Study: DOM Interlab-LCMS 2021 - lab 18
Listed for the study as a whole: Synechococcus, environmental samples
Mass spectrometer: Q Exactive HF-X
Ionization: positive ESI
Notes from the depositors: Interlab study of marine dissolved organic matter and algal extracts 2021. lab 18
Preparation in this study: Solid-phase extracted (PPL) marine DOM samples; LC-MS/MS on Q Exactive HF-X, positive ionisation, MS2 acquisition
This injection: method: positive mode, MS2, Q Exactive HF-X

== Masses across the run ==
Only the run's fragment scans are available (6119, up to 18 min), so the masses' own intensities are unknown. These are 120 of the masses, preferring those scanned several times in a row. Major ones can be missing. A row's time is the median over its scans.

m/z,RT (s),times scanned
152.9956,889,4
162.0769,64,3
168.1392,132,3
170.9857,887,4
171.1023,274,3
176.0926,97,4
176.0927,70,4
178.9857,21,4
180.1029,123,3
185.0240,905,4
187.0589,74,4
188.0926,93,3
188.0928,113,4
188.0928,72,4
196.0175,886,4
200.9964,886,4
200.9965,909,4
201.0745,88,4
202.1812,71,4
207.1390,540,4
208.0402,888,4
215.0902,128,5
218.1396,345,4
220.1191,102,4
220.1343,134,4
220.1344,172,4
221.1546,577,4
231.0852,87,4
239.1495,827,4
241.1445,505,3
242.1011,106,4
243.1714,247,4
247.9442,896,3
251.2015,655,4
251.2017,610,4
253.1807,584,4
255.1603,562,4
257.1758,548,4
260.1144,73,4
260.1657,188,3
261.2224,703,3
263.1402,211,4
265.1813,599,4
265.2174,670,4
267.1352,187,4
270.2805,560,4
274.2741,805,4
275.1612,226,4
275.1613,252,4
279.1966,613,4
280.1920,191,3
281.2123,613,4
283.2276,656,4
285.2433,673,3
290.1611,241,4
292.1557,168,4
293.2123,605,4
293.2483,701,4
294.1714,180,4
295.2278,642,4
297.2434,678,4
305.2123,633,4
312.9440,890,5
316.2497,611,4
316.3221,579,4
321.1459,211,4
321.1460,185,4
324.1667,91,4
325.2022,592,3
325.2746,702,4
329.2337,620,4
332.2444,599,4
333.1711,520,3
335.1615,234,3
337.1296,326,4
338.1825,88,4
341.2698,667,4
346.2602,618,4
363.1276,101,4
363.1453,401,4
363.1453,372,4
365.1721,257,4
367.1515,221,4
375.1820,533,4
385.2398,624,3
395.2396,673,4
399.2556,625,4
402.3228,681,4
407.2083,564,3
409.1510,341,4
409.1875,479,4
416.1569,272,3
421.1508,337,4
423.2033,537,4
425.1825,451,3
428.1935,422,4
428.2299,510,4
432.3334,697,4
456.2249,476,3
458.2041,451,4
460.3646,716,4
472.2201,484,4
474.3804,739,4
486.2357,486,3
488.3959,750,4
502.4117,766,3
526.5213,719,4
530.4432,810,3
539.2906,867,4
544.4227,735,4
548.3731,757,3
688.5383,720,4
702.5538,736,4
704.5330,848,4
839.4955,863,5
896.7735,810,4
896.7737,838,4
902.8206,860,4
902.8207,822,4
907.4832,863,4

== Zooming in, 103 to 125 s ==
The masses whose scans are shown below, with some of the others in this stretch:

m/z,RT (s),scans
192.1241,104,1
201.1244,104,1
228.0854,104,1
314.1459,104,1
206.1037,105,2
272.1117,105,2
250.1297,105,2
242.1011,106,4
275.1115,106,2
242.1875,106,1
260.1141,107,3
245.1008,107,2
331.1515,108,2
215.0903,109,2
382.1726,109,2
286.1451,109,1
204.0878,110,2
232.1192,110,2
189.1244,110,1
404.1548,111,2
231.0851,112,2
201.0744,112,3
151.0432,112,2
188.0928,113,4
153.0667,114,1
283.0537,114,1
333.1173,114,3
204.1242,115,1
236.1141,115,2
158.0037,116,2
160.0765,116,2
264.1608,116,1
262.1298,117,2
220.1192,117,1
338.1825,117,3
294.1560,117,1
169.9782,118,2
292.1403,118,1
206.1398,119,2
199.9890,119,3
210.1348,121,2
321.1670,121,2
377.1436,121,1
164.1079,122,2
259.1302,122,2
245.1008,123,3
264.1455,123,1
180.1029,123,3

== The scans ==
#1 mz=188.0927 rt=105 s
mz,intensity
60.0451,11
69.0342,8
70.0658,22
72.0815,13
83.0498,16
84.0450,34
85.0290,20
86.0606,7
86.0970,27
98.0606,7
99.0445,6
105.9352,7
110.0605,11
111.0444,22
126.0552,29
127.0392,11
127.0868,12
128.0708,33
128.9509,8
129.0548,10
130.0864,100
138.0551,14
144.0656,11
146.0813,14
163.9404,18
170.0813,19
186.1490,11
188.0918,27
Ion formula C8H14NO4+; adduct and structure open.
Peaks: 60.0451 = C2H6NO+ (loss of C6H8O3) | 69.0342 = C4H5O+ (loss of C4H9NO3) | 70.0658 = C4H8N+ (loss of C4H6O4) | 72.0815 = C4H10N+ (loss of C4H4O4) | 83.0498 = C5H7O+ (loss of C3H7NO3) | 84.0450 = C4H6NO+ (loss of C4H8O3) | 85.0290 = C4H5O2+ (loss of C4H9NO2) | 86.0606 = C4H8NO+ (loss of C4H6O3) | 86.0970 = C5H12N+ (loss of C3H2O4) | 98.0606 = C5H8NO+ (loss of C3H6O3) | 99.0445 = C5H7O2+ (loss of C3H7NO2) | 110.0605 = C6H8NO+ (loss of C2H6O3) | 111.0444 = C6H7O2+ (loss of C2H7NO2) | 126.0552 = C6H8NO2+ (loss of C2H6O2) | 127.0392 = C6H7O3+ (loss of C2H7NO) | 128.0708 = C6H10NO2+ (loss of C2H4O2) | 129.0548 = C6H9O3+ (loss of C2H5NO) | 130.0864 = C6H12NO2+ (loss of C2H2O2) | 138.0551 = C7H8NO2+ | 144.0656 = C6H10NO3+ (loss of C2H4O) | 146.0813 = C6H12NO3+ (loss of C2H2O) | 170.0813 = C8H12NO3+ (loss of H2O) | 188.0918 = C8H14NO4+ (precursor)

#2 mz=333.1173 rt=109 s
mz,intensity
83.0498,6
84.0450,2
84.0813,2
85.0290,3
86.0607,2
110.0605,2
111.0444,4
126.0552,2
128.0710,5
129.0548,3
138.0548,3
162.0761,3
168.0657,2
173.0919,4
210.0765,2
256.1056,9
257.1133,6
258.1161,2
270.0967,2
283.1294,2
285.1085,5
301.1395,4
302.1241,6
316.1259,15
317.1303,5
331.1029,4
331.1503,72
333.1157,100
By mass alone: 173.0919 C7H13N2O3+, 83.0498 C5H7O+.

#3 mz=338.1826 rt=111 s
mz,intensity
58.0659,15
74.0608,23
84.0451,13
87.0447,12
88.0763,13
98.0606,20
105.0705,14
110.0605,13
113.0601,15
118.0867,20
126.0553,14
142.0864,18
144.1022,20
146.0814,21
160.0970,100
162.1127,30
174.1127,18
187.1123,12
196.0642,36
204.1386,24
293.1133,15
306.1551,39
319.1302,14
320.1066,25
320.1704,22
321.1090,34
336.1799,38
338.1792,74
Neutral losses: H2O to 320.1704, CH4O to 306.1551. By mass alone: 146.0814 C6H12NO3+, 118.0867 C5H12NO2+, 113.0601 C6H9O2+, 110.0605 C6H8NO+, 105.0705 C8H9+, 98.0606 C5H8NO+, 88.0763 C4H10NO+, 87.0447 C4H7O2+, 84.0451 C4H6NO+, 74.0608 C3H8NO+, 58.0659 C3H8N+.

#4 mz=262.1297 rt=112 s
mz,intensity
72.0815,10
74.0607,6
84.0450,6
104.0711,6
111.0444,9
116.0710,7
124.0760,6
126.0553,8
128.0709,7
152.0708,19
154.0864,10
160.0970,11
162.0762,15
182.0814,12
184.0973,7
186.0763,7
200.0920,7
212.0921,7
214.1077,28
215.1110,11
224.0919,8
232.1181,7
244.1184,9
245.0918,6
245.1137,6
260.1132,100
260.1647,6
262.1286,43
C11H20NO6+; most likely C11H19NO6 as [M+H]+. No structure assigned.

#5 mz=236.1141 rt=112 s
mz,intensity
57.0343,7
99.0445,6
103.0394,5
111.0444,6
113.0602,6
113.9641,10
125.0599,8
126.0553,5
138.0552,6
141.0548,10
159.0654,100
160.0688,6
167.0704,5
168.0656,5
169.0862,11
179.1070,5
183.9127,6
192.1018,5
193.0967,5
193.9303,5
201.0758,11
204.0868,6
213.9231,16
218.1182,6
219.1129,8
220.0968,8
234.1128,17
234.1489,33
Tentative composition C9H18NO6+.
Ranked candidates for C9H14O6 [M+NH4]+: 0.25 triacetin, CC(=O)OCC(COC(C)=O)OC(C)=O | 0.75 something else
Peaks: 57.0343 = C3H5O+ (loss of C6H13NO5) | 99.0445 = C5H7O2+ (loss of C4H11NO4) | 103.0394 = C4H7O3+ (loss of C5H11NO3) | 111.0444 = C6H7O2+ | 113.0602 = C6H9O2+ (loss of C3H9NO4) | 125.0599 = C7H9O2+ | 126.0553 = C6H8NO2+ | 138.0552 = C7H8NO2+ | 141.0548 = C7H9O3+ | 159.0654 = C7H11O4+ (loss of C2H7NO2) | 168.0656 = C8H10NO3+ | 201.0758 = C9H13O5+ (loss of H2O + NH3) | 204.0868 = C8H14NO5+ (loss of CH4O)

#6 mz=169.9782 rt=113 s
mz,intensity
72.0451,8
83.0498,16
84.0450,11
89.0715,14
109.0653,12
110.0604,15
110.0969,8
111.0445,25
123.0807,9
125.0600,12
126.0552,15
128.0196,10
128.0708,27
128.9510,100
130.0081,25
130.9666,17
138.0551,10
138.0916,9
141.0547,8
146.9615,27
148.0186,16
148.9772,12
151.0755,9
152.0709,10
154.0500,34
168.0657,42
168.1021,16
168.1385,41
Likely iron adduct ion: FeC4H6N2O2+. A better scan would help confirm this.

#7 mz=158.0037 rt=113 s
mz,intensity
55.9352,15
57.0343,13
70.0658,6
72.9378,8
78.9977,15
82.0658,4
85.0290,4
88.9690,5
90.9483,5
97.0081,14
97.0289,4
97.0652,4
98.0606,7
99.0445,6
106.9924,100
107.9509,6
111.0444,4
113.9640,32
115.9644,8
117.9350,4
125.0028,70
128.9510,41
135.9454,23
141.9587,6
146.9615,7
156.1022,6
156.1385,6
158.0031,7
No annotation.

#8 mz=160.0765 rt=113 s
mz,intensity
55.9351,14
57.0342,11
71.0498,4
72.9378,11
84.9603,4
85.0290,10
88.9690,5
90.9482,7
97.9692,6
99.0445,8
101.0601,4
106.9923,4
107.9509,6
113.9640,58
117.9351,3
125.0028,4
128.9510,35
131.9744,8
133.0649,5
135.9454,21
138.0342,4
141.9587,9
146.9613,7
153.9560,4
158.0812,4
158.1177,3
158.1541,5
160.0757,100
Tentative composition C10H10NO+. The call may need more than this one scan. Some main peaks are unassigned, so the spectrum may be mixed.

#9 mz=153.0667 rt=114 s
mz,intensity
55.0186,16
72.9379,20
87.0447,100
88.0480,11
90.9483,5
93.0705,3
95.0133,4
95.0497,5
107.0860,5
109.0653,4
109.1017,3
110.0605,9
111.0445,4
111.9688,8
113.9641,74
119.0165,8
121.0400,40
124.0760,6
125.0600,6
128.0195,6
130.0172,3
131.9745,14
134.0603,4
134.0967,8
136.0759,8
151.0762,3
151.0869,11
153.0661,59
C7H9N2O2+; most likely C7H8N2O2 as [M+H]+. No structure assigned.
Peaks: 55.0186 = C3H3O+ (loss of C4H6N2O) | 87.0447 = C4H7O2+ (loss of C3H2N2) | 95.0497 = C6H7O+ (loss of CH2N2O) | 110.0605 = C6H8NO+ (loss of HNCO) | 111.0445 = C6H7O2+ (loss of CH2N2) | 121.0400 = C6H5N2O+ (loss of CH4O) | 153.0661 = C7H9N2O2+ (precursor)

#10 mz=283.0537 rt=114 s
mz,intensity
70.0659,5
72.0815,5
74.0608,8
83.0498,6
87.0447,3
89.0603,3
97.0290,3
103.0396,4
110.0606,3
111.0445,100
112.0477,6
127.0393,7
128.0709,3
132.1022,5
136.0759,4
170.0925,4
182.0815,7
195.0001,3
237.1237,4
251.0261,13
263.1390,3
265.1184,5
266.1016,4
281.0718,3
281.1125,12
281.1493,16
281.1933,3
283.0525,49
Neutral losses: CH4O to 251.0261. By mass alone: 83.0498 C5H7O+, 74.0608 C3H8NO+.

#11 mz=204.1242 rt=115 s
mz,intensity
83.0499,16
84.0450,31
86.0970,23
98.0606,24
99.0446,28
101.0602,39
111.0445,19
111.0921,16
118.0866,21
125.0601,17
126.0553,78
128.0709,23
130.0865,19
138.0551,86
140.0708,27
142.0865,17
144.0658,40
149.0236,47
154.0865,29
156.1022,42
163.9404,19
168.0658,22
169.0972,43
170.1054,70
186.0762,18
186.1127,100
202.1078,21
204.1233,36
Tentative composition C9H18NO4+.
Peaks: 83.0499 = C5H7O+ (loss of C4H11NO3) | 84.0450 = C4H6NO+ (loss of C5H12O3) | 86.0970 = C5H12N+ (loss of C4H6O4) | 98.0606 = C5H8NO+ (loss of C4H10O3) | 99.0446 = C5H7O2+ (loss of C4H11NO2) | 101.0602 = C5H9O2+ (loss of C4H9NO2) | 111.0445 = C6H7O2+ | 118.0866 = C5H12NO2+ (loss of C4H6O2) | 125.0601 = C7H9O2+ | 126.0553 = C6H8NO2+ | 128.0709 = C6H10NO2+ (loss of C3H8O2) | 130.0865 = C6H12NO2+ (loss of C3H6O2) | 138.0551 = C7H8NO2+ | 140.0708 = C7H10NO2+ | 142.0865 = C7H12NO2+ (loss of C2H6O2) | 144.0658 = C6H10NO3+ (loss of C3H8O) | 154.0865 = C8H12NO2+ | 156.1022 = C8H14NO2+ (loss of CH4O2) | 186.1127 = C9H16NO3+ (loss of H2O) | 204.1233 = C9H18NO4+ (precursor)

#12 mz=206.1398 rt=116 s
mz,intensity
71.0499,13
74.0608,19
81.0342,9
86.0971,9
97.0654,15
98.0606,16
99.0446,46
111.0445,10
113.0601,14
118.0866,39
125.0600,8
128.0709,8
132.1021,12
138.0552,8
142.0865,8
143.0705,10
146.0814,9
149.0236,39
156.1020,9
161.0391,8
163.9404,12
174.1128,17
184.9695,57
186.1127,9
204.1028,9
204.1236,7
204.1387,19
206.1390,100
Tentative composition C9H20NO4+.
Peaks: 71.0499 = C4H7O+ (loss of C5H13NO3) | 74.0608 = C3H8NO+ (loss of C6H12O3) | 81.0342 = C5H5O+ | 86.0971 = C5H12N+ (loss of C4H8O4) | 97.0654 = C6H9O+ | 98.0606 = C5H8NO+ | 99.0446 = C5H7O2+ | 111.0445 = C6H7O2+ | 113.0601 = C6H9O2+ | 118.0866 = C5H12NO2+ (loss of C4H8O2) | 125.0600 = C7H9O2+ | 128.0709 = C6H10NO2+ | 132.1021 = C6H14NO2+ (loss of C3H6O2) | 142.0865 = C7H12NO2+ | 143.0705 = C7H11O3+ | 146.0814 = C6H12NO3+ (loss of C3H8O) | 156.1020 = C8H14NO2+ | 174.1128 = C8H16NO3+ (loss of CH4O) | 206.1390 = C9H20NO4+ (precursor)

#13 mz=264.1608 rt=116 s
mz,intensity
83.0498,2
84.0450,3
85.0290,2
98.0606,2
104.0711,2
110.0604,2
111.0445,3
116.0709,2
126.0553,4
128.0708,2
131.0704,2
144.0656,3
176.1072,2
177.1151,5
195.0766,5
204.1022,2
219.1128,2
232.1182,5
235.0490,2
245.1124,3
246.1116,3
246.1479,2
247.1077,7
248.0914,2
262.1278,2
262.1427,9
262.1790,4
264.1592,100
Tentative composition C15H22NO3+.

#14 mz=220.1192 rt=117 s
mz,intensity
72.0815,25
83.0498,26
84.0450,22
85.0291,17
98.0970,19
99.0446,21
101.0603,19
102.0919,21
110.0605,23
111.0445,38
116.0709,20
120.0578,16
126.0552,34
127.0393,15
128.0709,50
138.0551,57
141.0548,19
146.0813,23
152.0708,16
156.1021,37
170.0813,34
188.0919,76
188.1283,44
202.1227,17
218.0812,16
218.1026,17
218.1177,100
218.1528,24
C9H18NO5+; most likely C9H17NO5 as [M+H]+. No structure assigned.
Peaks: 72.0815 = C4H10N+ (loss of C5H8O5) | 83.0498 = C5H7O+ (loss of C4H11NO4) | 84.0450 = C4H6NO+ (loss of C5H12O4) | 85.0291 = C4H5O2+ (loss of C5H13NO3) | 98.0970 = C6H12N+ (loss of C3H6O5) | 99.0446 = C5H7O2+ (loss of C4H11NO3) | 101.0603 = C5H9O2+ (loss of C4H9NO3) | 102.0919 = C5H12NO+ (loss of C4H6O4) | 110.0605 = C6H8NO+ | 111.0445 = C6H7O2+ | 116.0709 = C5H10NO2+ (loss of C4H8O3) | 120.0578 = C8H8O+• | 126.0552 = C6H8NO2+ | 127.0393 = C6H7O3+ | 128.0709 = C6H10NO2+ (loss of C3H8O3) | 138.0551 = C7H8NO2+ | 141.0548 = C7H9O3+ | 146.0813 = C6H12NO3+ (loss of C3H6O2) | 152.0708 = C8H10NO2+ | 156.1021 = C8H14NO2+ (loss of CH2O2 + H2O) | 170.0813 = C8H12NO3+ | 188.0919 = C8H14NO4+ (loss of CH4O)

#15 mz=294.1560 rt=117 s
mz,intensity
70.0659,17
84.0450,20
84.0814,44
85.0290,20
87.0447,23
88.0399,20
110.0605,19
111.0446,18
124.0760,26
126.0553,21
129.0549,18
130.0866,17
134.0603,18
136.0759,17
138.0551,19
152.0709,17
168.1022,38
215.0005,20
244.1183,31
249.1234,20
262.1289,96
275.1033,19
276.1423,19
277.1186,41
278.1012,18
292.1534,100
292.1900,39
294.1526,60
C12H24NO7+; most likely C12H23NO7 as [M+H]+. No structure assigned.
Peaks: 70.0659 = C4H8N+ | 84.0450 = C4H6NO+ | 84.0814 = C5H10N+ | 85.0290 = C4H5O2+ | 87.0447 = C4H7O2+ | 88.0399 = C3H6NO2+ | 110.0605 = C6H8NO+ | 111.0446 = C6H7O2+ | 124.0760 = C7H10NO+ | 126.0553 = C6H8NO2+ | 129.0549 = C6H9O3+ (loss of C6H15NO4) | 130.0866 = C6H12NO2+ (loss of C6H12O5) | 134.0603 = C8H8NO+ | 136.0759 = C8H10NO+ | 138.0551 = C7H8NO2+ | 152.0709 = C8H10NO2+ | 168.1022 = C9H14NO2+ | 244.1183 = C11H18NO5+ | 262.1289 = C11H20NO6+ (loss of CH4O) | 294.1526 = C12H24NO7+ (precursor)

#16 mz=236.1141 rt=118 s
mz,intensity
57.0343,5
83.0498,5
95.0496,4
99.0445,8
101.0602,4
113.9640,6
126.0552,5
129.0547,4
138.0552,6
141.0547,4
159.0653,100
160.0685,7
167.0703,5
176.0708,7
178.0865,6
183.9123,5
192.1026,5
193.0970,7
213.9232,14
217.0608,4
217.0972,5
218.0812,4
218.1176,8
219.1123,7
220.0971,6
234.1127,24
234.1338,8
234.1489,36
Tentative composition C9H18NO6+.
Peaks: 57.0343 = C3H5O+ (loss of C6H13NO5) | 83.0498 = C5H7O+ (loss of C4H11NO5) | 95.0496 = C6H7O+ | 99.0445 = C5H7O2+ (loss of C4H11NO4) | 101.0602 = C5H9O2+ (loss of C4H9NO4) | 126.0552 = C6H8NO2+ | 129.0547 = C6H9O3+ (loss of C3H9NO3) | 138.0552 = C7H8NO2+ | 141.0547 = C7H9O3+ | 159.0653 = C7H11O4+ (loss of C2H7NO2)

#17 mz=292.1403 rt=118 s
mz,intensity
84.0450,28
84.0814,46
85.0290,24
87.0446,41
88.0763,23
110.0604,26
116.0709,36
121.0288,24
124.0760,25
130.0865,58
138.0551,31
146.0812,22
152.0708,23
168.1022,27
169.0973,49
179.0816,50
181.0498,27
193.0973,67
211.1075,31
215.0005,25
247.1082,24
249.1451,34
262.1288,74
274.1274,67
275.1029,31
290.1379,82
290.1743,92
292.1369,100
Neutral losses: CH2O to 262.1288, C6H10O4 to 146.0812, C6H10O5 to 130.0865. By mass alone: 146.0812 C6H12NO3+, 116.0709 C5H10NO2+, 110.0604 C6H8NO+, 88.0763 C4H10NO+, 87.0446 C4H7O2+, 85.0290 C4H5O2+, 84.0814 C5H10N+, 84.0450 C4H6NO+.

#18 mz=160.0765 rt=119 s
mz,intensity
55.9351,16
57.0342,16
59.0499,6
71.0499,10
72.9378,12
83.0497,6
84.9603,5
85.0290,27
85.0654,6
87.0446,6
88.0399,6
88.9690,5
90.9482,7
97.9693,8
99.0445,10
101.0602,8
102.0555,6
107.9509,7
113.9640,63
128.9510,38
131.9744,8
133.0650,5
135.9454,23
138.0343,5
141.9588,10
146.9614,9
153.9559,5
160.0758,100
Tentative composition C10H10NO+. The call may need more than this one scan. Some main peaks are unassigned, so the spectrum may be mixed.

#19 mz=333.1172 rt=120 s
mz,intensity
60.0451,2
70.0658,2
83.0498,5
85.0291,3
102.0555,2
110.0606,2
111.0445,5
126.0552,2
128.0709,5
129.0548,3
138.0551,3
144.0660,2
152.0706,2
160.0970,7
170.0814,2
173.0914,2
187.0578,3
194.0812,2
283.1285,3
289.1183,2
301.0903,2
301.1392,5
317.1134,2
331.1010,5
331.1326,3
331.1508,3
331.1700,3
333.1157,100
Neutral losses: CH4O to 301.0903, C6H10O4 to 187.0578. By mass alone: 144.0660 C6H10NO3+, 111.0445 C6H7O2+, 110.0606 C6H8NO+, 102.0555 C4H8NO2+, 85.0291 C4H5O2+, 83.0498 C5H7O+, 70.0658 C4H8N+, 60.0451 C2H6NO+.

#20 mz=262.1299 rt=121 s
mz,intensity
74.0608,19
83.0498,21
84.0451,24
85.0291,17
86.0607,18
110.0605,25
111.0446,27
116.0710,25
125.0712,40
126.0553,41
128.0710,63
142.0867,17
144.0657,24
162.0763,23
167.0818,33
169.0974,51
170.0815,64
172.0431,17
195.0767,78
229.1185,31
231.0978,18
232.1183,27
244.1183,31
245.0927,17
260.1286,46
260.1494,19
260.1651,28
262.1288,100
Tentative composition C11H20NO6+. May be an in-source fragment.
Peaks: 74.0608 = C3H8NO+ (loss of C8H12O5) | 83.0498 = C5H7O+ (loss of C6H13NO5) | 84.0451 = C4H6NO+ (loss of C7H14O5) | 85.0291 = C4H5O2+ (loss of C7H15NO4) | 86.0607 = C4H8NO+ (loss of C7H12O5) | 110.0605 = C6H8NO+ (loss of C5H12O5) | 111.0446 = C6H7O2+ (loss of C5H13NO4) | 116.0710 = C5H10NO2+ (loss of C6H10O4) | 126.0553 = C6H8NO2+ (loss of C5H12O4) | 128.0710 = C6H10NO2+ (loss of C5H10O4) | 142.0867 = C7H12NO2+ (loss of C4H8O4) | 144.0657 = C6H10NO3+ (loss of C5H10O3) | 162.0763 = C6H12NO4+ (loss of C5H8O2) | 170.0815 = C8H12NO3+ (loss of C3H8O3) | 232.1183 = C10H18NO5+ (loss of CH2O) | 244.1183 = C11H18NO5+ (loss of H2O) | 262.1288 = C11H20NO6+ (precursor)

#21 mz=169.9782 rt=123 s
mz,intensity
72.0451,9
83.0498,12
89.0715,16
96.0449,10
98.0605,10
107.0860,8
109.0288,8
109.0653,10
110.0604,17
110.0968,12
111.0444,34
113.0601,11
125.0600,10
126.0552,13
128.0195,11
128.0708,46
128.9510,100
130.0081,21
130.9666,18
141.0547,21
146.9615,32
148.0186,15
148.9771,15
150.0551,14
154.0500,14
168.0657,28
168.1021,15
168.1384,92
Likely iron adduct ion: FeC4H6N2O2+. A better scan would help confirm this.

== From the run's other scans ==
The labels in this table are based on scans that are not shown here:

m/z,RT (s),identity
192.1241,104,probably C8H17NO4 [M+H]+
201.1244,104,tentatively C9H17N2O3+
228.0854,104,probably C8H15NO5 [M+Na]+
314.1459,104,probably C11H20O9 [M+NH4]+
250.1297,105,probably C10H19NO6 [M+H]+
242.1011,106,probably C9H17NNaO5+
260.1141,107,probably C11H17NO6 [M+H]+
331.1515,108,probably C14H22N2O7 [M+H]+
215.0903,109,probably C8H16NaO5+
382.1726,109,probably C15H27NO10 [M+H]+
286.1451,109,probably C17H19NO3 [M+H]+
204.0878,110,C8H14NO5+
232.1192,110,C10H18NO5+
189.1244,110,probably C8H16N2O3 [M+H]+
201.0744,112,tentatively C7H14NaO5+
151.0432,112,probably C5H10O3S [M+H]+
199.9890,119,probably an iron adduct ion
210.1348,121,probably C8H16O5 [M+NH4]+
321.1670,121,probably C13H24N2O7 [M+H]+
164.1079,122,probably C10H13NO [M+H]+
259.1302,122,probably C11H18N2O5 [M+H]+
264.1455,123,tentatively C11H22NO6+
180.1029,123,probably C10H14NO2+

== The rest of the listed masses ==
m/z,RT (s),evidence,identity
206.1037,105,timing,probably [M+H]+ of the molecule that gives 228.0854 (C8H15NO5)
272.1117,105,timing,probably [M+Na]+ of the molecule that gives 250.1297 (C10H19NO6)
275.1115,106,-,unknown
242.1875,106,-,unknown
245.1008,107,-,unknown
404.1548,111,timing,probably [M+Na]+ of the molecule that gives 382.1726 (C15H27NO10)
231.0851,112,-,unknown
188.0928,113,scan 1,C8H14NO4+
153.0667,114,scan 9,probably C7H8N2O2 [M+H]+
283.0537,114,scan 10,unknown
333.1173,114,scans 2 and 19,unknown
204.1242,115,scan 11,tentatively C9H18NO4+
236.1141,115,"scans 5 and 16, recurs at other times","tentatively C9H18NO6+ (perhaps background, or a peak's tail)"
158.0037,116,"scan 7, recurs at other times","unknown (perhaps background, or a peak's tail)"
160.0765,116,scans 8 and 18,tentatively C10H10NO+ (the spectrum may be mixed)
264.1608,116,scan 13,tentatively C15H22NO3+
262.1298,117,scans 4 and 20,probably C11H19NO6 [M+H]+
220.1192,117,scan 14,probably C9H17NO5 [M+H]+
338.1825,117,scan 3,unknown
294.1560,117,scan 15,probably C12H23NO7 [M+H]+
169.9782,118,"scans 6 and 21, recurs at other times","probably an iron adduct ion (perhaps background, or a peak's tail)"
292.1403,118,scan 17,unknown
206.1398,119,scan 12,tentatively C9H20NO4+
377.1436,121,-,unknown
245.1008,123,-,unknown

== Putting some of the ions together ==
- At 104 s, 2 masses probably come from one molecule, C8H15NO5: 228.0854 [M+Na]+ and 206.1037 [M+H]+.
- At 105 s, 2 masses probably come from one molecule, C10H19NO6: 250.1297 [M+H]+ and 272.1117 [M+Na]+.
- At 109 s, 2 masses probably come from one molecule, C15H27NO10: 382.1726 [M+H]+ and 404.1548 [M+Na]+.